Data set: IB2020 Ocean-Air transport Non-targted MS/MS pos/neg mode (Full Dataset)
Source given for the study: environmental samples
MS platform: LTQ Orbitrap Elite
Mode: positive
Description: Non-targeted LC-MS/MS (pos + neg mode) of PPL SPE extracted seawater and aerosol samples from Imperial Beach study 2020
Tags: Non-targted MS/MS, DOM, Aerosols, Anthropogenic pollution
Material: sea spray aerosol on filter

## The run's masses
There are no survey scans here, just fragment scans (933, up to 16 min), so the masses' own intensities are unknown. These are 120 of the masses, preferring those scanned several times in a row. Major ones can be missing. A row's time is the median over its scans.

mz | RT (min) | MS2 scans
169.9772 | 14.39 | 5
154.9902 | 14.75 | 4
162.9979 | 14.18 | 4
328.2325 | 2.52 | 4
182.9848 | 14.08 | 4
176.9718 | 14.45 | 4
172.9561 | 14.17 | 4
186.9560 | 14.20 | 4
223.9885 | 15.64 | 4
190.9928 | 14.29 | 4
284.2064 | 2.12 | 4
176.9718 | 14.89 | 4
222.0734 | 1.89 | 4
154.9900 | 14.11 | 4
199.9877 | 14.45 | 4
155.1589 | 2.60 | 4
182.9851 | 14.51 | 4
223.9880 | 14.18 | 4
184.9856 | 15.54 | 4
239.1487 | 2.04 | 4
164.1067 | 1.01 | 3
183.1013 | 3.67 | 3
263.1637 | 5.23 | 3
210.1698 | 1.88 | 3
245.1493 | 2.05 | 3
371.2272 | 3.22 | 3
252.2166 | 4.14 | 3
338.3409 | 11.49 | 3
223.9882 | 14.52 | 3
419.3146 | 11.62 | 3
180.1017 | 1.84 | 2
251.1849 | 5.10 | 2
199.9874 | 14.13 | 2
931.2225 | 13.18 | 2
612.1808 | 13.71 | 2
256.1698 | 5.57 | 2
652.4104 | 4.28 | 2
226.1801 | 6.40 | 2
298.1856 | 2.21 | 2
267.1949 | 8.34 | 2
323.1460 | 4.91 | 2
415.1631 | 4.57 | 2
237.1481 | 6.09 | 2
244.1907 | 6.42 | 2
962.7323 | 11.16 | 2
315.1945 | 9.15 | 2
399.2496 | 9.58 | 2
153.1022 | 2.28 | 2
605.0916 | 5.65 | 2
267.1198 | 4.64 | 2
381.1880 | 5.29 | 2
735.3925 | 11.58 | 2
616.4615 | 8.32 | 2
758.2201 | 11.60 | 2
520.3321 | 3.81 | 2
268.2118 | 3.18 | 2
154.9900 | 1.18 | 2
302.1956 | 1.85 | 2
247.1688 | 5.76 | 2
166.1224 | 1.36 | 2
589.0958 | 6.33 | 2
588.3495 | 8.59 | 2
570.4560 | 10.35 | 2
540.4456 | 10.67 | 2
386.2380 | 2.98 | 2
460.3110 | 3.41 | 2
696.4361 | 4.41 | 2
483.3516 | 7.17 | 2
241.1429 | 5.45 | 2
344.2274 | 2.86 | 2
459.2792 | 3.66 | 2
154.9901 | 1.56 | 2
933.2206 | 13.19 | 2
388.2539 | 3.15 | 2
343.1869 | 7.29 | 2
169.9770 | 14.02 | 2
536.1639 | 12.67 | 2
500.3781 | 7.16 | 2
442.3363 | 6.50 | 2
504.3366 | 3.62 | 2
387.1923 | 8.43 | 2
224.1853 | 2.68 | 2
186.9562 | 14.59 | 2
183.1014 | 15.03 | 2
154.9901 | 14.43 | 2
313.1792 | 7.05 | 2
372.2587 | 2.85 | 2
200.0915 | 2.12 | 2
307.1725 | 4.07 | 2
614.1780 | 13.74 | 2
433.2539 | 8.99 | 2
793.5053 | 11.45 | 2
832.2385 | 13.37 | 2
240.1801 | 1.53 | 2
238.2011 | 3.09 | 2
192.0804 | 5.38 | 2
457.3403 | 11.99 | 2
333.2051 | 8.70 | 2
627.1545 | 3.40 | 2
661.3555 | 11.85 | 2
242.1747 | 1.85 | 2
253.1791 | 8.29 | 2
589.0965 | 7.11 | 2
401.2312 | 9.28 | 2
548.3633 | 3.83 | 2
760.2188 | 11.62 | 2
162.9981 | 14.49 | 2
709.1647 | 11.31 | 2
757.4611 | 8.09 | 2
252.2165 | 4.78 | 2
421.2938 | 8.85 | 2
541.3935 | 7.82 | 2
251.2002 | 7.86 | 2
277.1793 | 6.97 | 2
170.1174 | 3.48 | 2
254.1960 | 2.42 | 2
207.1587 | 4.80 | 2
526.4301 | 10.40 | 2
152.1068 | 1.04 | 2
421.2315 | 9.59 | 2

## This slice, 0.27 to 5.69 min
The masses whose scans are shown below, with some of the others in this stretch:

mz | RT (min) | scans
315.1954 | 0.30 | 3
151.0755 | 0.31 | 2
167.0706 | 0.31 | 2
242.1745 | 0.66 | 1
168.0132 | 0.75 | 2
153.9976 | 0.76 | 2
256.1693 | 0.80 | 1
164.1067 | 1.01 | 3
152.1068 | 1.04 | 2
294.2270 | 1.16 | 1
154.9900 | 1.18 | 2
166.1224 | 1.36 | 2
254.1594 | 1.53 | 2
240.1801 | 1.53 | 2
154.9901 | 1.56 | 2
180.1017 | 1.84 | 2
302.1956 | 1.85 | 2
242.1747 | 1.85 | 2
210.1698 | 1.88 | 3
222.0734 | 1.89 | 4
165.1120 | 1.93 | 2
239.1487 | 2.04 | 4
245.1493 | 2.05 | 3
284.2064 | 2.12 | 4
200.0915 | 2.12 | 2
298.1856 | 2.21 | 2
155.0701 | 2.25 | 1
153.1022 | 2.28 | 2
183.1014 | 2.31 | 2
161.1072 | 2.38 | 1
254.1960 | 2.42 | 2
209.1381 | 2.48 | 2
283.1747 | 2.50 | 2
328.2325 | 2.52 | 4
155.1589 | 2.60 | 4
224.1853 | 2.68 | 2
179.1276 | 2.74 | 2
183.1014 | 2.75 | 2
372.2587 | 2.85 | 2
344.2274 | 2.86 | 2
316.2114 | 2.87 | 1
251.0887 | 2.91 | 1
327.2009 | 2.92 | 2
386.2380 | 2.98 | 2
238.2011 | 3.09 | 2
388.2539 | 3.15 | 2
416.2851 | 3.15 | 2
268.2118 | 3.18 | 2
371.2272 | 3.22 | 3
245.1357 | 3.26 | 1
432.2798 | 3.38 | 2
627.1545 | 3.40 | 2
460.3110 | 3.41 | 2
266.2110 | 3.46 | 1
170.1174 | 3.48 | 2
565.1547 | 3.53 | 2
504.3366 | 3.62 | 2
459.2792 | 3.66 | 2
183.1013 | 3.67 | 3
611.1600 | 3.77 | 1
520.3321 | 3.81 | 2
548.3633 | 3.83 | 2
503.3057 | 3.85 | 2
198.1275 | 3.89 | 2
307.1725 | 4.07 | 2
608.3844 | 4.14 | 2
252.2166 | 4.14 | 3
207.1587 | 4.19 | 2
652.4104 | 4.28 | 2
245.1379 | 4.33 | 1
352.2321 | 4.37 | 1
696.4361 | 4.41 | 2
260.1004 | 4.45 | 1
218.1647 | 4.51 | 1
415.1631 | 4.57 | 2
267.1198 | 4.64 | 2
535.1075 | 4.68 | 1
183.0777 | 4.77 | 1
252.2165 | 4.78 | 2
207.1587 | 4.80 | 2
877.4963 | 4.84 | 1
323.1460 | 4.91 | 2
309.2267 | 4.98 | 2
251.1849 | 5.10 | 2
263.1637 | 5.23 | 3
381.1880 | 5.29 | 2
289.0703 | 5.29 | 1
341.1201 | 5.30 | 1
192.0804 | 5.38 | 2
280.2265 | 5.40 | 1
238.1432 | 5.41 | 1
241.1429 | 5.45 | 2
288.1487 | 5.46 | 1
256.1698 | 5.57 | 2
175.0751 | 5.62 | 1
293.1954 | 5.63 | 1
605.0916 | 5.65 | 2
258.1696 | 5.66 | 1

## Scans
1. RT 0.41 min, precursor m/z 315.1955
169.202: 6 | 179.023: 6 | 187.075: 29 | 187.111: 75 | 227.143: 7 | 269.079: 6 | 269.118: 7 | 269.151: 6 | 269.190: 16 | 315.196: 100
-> Mass differences fit CH2O2 to 269.190. Tentatively CC(C)c1ccc2c(c1)C(=O)CC1C(C)(C(=O)O)CCCC21C (C20H26O3, [M+H]+). Estimated probability 0.56. Likely class: Prenol lipids.
Chance of each structure for C20H26O3 [M+H]+: CC(C)c1ccc2c(c1)C(=O)CC1C(C)(C(=O)O)CCCC21C 56%; CC(C)c1ccc2c(c1)C(=O)CC1C(C)(OC=O)CCCC21C 9%; CC(C)c1cc2c(cc1O)C1(C)CCCC3(C)C(=O)OC(C2)C31 5%; CC(C)c1ccc2c(c1)C(=O)CC1(C)C(C(=O)O)CCCC21C 4%; other 26%

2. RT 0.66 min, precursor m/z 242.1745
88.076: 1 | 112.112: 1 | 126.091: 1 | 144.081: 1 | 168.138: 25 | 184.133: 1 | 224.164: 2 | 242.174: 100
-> Ion C13H24NO3+, likely [M+H]+ of C13H23NO3; structure open. Estimated probability 0.92.

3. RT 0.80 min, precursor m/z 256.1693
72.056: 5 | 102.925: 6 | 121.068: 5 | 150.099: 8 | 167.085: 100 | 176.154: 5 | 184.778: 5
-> Ion formula C17H22NO+; adduct and structure open. Estimated probability 0.96. Likely class: Benzene and substituted derivatives.

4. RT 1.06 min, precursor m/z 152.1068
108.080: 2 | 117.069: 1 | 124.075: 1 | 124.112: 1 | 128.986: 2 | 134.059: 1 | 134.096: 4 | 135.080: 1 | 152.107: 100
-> Ion formula C9H14NO+; adduct and structure open. Estimated probability 1.00.
Chance of each structure for C9H15NO2 [M+H-H2O]+: 2-(2,3,5,6,7,8-hexahydro-1H-pyrrolizin-1-yl)acetic acid, O=C(O)CC1CCN2CCCC12 16%; other 84%

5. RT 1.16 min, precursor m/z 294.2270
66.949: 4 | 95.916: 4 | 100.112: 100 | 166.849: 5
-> Tentative composition C14H32NO5+. Estimated probability 0.88.

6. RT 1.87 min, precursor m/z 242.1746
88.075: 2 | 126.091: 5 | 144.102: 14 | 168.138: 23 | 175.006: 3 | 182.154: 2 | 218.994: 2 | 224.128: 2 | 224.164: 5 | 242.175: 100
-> Ion C13H24NO3+, likely [M+H]+ of C13H23NO3; structure open. Estimated probability 0.76.

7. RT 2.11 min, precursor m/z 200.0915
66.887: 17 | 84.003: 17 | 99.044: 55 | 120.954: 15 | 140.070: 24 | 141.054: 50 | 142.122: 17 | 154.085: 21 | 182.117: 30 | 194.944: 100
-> Mass differences fit CH2O2 to 154.085, C2H4O2 to 140.070. Tentative composition C9H14NO4+.

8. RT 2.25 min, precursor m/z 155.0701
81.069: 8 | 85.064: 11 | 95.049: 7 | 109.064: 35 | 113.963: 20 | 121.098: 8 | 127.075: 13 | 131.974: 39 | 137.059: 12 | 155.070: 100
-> Mass differences fit H2O to 137.059, CO to 127.075, CH2O2 to 109.064, C2H2O3 to 81.069. Ion formula C8H11O3+; adduct and structure open. Estimated probability 0.99.

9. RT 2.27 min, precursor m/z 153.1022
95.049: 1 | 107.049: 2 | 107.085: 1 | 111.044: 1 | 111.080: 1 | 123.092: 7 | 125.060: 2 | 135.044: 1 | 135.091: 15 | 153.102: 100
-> Ion C8H13N2O+, likely [M+H]+ of C8H12N2O; structure open. Estimated probability 0.72.

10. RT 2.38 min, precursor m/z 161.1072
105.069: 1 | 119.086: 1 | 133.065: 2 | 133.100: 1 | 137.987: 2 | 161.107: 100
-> Tentative composition C10H13N2+. A better scan would help confirm this.

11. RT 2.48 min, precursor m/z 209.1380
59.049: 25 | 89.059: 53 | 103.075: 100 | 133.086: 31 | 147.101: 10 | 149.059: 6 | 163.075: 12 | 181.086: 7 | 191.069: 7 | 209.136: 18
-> Ion formula C9H21O5+; adduct and structure open. Estimated probability 1.00. Likely class: Organooxygen compounds.

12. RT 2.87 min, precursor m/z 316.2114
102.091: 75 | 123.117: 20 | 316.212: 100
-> Ion C16H30NO5+, likely [M+H]+ of C16H29NO5; structure open. Estimated probability 0.90.
Chance of each structure for C16H29NO5 [M+H]+: COC(=O)CCC(=O)OCCN1C(C)(C)CC(O)CC1(C)C 11%; CC1(C)CC(OC(=O)CCCC(=O)O)CC(C)(C)N1CCO (in silico) 3%; COC(=O)CCC(=O)OC1CC(C)(C)N(CCO)C(C)(C)C1 (in silico) 3%; other 83%

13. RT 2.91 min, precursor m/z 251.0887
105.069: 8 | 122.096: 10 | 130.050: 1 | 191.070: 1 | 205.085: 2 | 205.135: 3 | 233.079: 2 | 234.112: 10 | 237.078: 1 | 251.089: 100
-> Mass differences fit H2O to 233.079. Ion formula C11H16NaO5+; adduct and structure open. A better scan would help confirm this.

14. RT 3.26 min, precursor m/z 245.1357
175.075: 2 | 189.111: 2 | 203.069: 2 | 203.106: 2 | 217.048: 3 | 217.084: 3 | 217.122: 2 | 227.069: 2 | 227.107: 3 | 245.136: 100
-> Ion formula C10H22NaO5+; adduct and structure open. This ion alone may not settle the call.

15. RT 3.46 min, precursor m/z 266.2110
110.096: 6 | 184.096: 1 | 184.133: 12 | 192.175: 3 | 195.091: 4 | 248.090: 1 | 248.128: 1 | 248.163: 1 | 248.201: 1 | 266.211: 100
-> Ion C16H28NO2+, likely [M+H]+ of C16H27NO2; structure open. Estimated probability 0.71. Likely class: Carboxylic acids and derivatives.

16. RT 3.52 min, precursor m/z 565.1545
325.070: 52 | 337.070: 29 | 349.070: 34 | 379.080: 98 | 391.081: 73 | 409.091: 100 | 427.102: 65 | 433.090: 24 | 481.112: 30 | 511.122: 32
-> Mass differences fit 3 H2O to 511.122. Ion formula C26H29O14+; adduct and structure open. Estimated probability 1.00. Likely class: Flavonoids.

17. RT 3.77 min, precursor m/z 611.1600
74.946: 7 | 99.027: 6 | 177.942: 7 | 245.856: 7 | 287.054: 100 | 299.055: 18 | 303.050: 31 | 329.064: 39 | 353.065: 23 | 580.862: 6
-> Ion formula C27H31O16+; adduct and structure open. Estimated probability 0.99.

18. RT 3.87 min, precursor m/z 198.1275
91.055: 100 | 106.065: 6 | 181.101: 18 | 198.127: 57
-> Mass differences fit NH3 to 181.101. Ion formula C14H16N+; adduct and structure open. A better scan would help confirm this.

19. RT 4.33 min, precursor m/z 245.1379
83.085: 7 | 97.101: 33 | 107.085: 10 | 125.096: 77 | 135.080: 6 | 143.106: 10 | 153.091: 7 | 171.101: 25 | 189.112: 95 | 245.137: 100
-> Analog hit: Diethyl 2-methyl-3-oxosuccinate | CCOC(=O)C(=O)C(C)C(=O)OCC | [M+H]+ | delta +42.0470 | +C3H6. So [M+H]+ of C12H20O5. The formula is firmer than the structure.

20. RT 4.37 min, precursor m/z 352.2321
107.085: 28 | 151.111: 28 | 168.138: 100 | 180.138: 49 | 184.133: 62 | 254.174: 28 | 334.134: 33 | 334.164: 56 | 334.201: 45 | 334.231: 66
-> Ion formula C16H34NO7+; adduct and structure open. A better scan would help confirm this.

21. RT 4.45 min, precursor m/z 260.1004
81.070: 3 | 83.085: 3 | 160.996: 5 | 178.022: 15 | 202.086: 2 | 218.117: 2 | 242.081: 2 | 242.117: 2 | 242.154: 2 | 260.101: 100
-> Low-mass fragments fit 83.085 C6H11+, 81.070 C6H9+. No formula scored well. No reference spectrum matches.

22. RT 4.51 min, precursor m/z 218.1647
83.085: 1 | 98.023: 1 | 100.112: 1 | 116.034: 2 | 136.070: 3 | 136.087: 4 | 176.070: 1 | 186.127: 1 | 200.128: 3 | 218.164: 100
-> Tentative composition C13H20N3+.

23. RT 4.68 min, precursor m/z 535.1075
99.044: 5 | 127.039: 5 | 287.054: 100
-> Ion formula C24H23O14+; adduct and structure open. Estimated probability 0.93.
Chance of each structure: Luteolin 7-O-(6''-malonylglucoside), O=C(O)CC(=O)OCC1OC(Oc2cc(O)c3c(=O)cc(-c4ccc(O)c(O)c4)oc3c2)C(O)C(O)C1O as [M+H]+ 8%; O=C(O)CC(=O)OCC1OC(Oc2cc3c(O)cc(O)cc3[o+]c2-c2ccc(O)c(O)c2)C(O)C(O)C1O as [M]+ 6%; other 86%

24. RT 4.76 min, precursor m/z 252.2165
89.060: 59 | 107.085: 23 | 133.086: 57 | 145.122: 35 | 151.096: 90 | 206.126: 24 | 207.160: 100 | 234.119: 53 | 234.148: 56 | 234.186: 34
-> Ion C12H30NO4+, likely [M+NH4]+ of C12H26O4; structure open. Estimated probability 0.92. Likely class: Organooxygen compounds.

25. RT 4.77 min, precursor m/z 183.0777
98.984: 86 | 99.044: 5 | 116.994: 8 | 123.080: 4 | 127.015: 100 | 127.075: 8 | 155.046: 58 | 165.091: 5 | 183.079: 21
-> Triethyl phosphate, CCOP(=O)(OCC)OCC; C6H15O4P, [M+H]+. No standard was run. Estimated probability 0.96.
Chance of each structure for C6H15O4P [M+H]+: Triethyl phosphate, CCOP(=O)(OCC)OCC 96%; other 4%

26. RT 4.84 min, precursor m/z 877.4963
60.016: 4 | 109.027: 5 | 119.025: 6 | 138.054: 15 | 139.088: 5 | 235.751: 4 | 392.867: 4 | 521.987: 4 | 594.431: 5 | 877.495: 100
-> Tentative composition C38H78NaO20+. This ion alone may not settle the call.

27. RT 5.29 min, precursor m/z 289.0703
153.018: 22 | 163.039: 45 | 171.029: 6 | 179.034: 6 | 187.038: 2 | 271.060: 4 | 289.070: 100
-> C15H12O6, seen as [M+H]+. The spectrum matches Eriodictyol, C1(c2ccc(O)c(O)c2)CC(=O)c2c(O)cc(O)cc2O1 (MSI level 2). Could also be O=C1c2cc(O)cc(O)c2OCC1c1ccc(O)c(O)c1. Belongs to Phenylpropanoids and polyketides > Flavonoids.

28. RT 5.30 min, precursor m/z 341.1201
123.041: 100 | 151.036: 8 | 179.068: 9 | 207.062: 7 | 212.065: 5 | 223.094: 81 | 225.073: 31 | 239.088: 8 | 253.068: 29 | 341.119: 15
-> Ion C14H22NaO8+, likely [M+Na]+ of C14H22O8; structure open. Estimated probability 0.91.

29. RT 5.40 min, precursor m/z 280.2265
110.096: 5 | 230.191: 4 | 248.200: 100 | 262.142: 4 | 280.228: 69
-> Ion C17H30NO2+, likely [M+H]+ of C17H29NO2; structure open. Estimated probability 0.76.

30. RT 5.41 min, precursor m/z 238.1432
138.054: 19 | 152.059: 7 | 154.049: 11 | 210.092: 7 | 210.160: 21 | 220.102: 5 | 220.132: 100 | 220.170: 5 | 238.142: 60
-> Mass differences fit H2O to 220.132. Tentative composition C13H20NO3+. Estimated probability 0.89.

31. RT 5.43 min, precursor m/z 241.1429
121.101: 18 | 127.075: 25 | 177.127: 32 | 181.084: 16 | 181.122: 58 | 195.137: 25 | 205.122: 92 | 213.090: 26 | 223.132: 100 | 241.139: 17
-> Ion C13H21O4+, likely [M+H]+ of C13H20O4; structure open. Estimated probability 0.79.

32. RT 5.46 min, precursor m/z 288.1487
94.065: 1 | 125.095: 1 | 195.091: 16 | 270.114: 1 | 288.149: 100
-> Tentatively Triphenylguanidine, c1ccc(N=C(Nc2ccccc2)Nc2ccccc2)cc1 (C19H17N3, [M+H]+). Estimated probability 0.64. Likely class: Benzene and substituted derivatives.
Chance of each structure for C19H17N3 [M+H]+: Triphenylguanidine, c1ccc(N=C(Nc2ccccc2)Nc2ccccc2)cc1 64%; other 36%

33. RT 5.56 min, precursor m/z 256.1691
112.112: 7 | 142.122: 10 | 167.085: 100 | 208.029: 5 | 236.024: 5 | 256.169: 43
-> Ion formula C17H22NO+; adduct and structure open. Estimated probability 0.99. Likely class: Benzene and substituted derivatives.

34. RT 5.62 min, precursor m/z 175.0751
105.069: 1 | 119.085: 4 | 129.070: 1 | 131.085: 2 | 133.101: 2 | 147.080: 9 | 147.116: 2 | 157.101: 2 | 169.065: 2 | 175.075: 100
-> Ion formula C11H11O2+; adduct and structure open. Estimated probability 1.00.

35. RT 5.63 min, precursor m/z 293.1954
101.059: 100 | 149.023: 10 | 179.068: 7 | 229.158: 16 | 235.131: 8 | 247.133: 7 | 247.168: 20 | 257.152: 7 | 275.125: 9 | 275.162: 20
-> Ion formula C14H29O6+; adduct and structure open. Estimated probability 0.98.

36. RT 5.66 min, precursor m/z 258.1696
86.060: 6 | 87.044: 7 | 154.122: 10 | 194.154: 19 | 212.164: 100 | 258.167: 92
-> Mass differences fit CH2O2 to 212.164, CH2O2 + H2O to 194.154. Low-mass fragments fit 154.122 C9H16NO+, 87.044 C4H7O2+, 86.060 C4H8NO+. Ranked ion formulas (unconfirmed): C13H24NO4+, score 0.95. The first would be C13H23NO4 as [M+H]+. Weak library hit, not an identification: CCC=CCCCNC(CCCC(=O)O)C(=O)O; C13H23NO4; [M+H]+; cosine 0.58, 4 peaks.

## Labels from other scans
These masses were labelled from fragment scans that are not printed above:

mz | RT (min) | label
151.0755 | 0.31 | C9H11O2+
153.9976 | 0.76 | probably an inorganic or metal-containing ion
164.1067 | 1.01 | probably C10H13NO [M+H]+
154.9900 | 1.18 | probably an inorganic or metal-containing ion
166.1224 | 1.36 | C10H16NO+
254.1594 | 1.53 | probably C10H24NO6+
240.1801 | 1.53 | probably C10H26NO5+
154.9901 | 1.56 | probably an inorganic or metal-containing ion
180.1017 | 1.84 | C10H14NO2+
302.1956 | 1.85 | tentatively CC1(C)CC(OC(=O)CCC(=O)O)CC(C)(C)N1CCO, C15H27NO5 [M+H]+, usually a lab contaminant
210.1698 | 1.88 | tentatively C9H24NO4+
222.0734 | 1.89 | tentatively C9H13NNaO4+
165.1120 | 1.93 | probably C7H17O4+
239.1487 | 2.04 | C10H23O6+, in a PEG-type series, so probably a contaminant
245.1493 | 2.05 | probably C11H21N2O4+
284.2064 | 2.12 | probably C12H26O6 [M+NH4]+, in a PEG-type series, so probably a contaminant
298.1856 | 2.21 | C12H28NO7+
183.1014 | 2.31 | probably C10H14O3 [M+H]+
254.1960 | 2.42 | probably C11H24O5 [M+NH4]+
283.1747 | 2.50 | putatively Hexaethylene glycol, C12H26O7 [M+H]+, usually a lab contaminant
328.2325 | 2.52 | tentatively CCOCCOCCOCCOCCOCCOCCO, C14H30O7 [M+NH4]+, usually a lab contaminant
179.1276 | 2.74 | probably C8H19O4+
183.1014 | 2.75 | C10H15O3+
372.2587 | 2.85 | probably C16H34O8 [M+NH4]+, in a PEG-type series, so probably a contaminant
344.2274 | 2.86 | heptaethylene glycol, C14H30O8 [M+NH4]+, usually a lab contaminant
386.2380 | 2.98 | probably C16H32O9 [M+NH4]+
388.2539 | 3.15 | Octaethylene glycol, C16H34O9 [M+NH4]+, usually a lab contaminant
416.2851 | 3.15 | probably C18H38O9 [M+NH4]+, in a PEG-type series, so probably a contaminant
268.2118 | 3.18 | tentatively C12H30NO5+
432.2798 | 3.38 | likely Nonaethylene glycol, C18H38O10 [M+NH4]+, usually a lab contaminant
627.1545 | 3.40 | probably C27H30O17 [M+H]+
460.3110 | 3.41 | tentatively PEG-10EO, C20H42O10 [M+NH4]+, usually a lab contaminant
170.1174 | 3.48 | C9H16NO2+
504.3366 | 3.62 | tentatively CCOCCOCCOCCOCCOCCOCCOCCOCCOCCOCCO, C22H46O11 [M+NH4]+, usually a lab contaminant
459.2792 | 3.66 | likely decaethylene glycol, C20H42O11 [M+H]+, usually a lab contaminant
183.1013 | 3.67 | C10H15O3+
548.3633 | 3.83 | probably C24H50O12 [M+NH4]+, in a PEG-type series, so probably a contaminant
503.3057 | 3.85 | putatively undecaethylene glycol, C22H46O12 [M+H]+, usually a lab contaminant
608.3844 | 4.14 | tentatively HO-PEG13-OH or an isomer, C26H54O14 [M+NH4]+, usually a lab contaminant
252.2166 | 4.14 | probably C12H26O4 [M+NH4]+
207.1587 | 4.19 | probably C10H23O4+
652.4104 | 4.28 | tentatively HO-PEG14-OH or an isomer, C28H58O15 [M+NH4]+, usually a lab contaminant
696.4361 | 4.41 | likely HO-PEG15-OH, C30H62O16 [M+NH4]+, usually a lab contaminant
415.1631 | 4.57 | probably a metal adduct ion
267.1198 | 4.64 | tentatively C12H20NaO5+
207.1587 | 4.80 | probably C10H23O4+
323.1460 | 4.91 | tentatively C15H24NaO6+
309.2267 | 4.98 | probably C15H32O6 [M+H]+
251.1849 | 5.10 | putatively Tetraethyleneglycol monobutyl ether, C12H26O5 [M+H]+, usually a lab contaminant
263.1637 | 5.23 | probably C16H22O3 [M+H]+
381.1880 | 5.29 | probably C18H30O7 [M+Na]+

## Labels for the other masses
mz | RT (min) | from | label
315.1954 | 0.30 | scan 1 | tentatively CC(C)c1ccc2c(c1)C(=O)CC1C(C)(C(=O)O)CCCC21C, C20H26O3 [M+H]+
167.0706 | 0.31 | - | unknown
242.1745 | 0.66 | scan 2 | probably C13H23NO3 [M+H]+
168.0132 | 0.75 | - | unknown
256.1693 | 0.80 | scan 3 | C17H22NO+
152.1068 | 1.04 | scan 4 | C9H14NO+
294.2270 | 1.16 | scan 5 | tentatively C14H32NO5+
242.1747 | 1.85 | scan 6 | probably C13H23NO3 [M+H]+
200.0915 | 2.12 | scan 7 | tentatively C9H14NO4+
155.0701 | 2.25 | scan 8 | C8H11O3+
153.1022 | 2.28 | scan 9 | probably C8H12N2O [M+H]+
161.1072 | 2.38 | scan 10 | tentatively C10H13N2+
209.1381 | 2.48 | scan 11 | C9H21O5+
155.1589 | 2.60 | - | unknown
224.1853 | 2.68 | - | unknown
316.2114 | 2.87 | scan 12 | probably C16H29NO5 [M+H]+
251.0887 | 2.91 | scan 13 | probably C11H16NaO5+
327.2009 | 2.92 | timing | probably [M+H]+ of the molecule that gives 344.2274 (heptaethylene glycol), usually a lab contaminant
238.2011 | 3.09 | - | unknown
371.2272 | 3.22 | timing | probably [M+H]+ of the molecule that gives 388.2539 (Octaethylene glycol), usually a lab contaminant
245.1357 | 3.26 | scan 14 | probably C10H22NaO5+
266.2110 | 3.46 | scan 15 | probably C16H27NO2 [M+H]+
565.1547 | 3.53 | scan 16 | C26H29O14+
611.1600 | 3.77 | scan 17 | C27H31O16+
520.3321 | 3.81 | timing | probably [M+NH4]+ of the molecule that gives 503.3057 (putatively undecaethylene glycol), usually a lab contaminant
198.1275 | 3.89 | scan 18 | probably C14H16N+
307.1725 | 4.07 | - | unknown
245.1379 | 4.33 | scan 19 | probably C12H20O5 [M+H]+
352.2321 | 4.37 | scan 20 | probably C16H34NO7+
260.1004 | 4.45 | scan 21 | unknown
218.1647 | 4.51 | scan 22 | tentatively C13H20N3+
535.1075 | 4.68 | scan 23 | C24H23O14+
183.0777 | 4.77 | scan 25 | Triethyl phosphate, C6H15O4P [M+H]+, usually a lab contaminant
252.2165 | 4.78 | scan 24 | probably C12H26O4 [M+NH4]+
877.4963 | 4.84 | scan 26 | tentatively C38H78NaO20+
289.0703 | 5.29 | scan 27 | putatively Eriodictyol or an isomer, C15H12O6 [M+H]+
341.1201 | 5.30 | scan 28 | probably C14H22O8 [M+Na]+
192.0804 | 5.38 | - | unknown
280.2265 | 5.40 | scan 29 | probably C17H29NO2 [M+H]+
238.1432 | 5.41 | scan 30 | tentatively C13H20NO3+
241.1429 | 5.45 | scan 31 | probably C13H20O4 [M+H]+
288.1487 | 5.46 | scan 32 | tentatively Triphenylguanidine, C19H17N3 [M+H]+, usually a lab contaminant
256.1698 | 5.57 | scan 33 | C17H22NO+
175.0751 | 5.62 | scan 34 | C11H11O2+
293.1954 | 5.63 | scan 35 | C14H29O6+
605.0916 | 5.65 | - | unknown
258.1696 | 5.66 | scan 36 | unknown

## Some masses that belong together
- At 2.86 min, 2 masses probably come from one molecule, heptaethylene glycol (C14H30O8), usually a lab contaminant: 344.2274 [M+NH4]+ and 327.2009 [M+H]+.
- At 3.15 min, 2 masses probably come from one molecule, Octaethylene glycol (C16H34O9), usually a lab contaminant: 388.2539 [M+NH4]+ and 371.2272 [M+H]+.
- At 3.85 min, 2 masses probably come from one molecule, putatively undecaethylene glycol (C22H46O12), usually a lab contaminant: 503.3057 [M+H]+ and 520.3321 [M+NH4]+.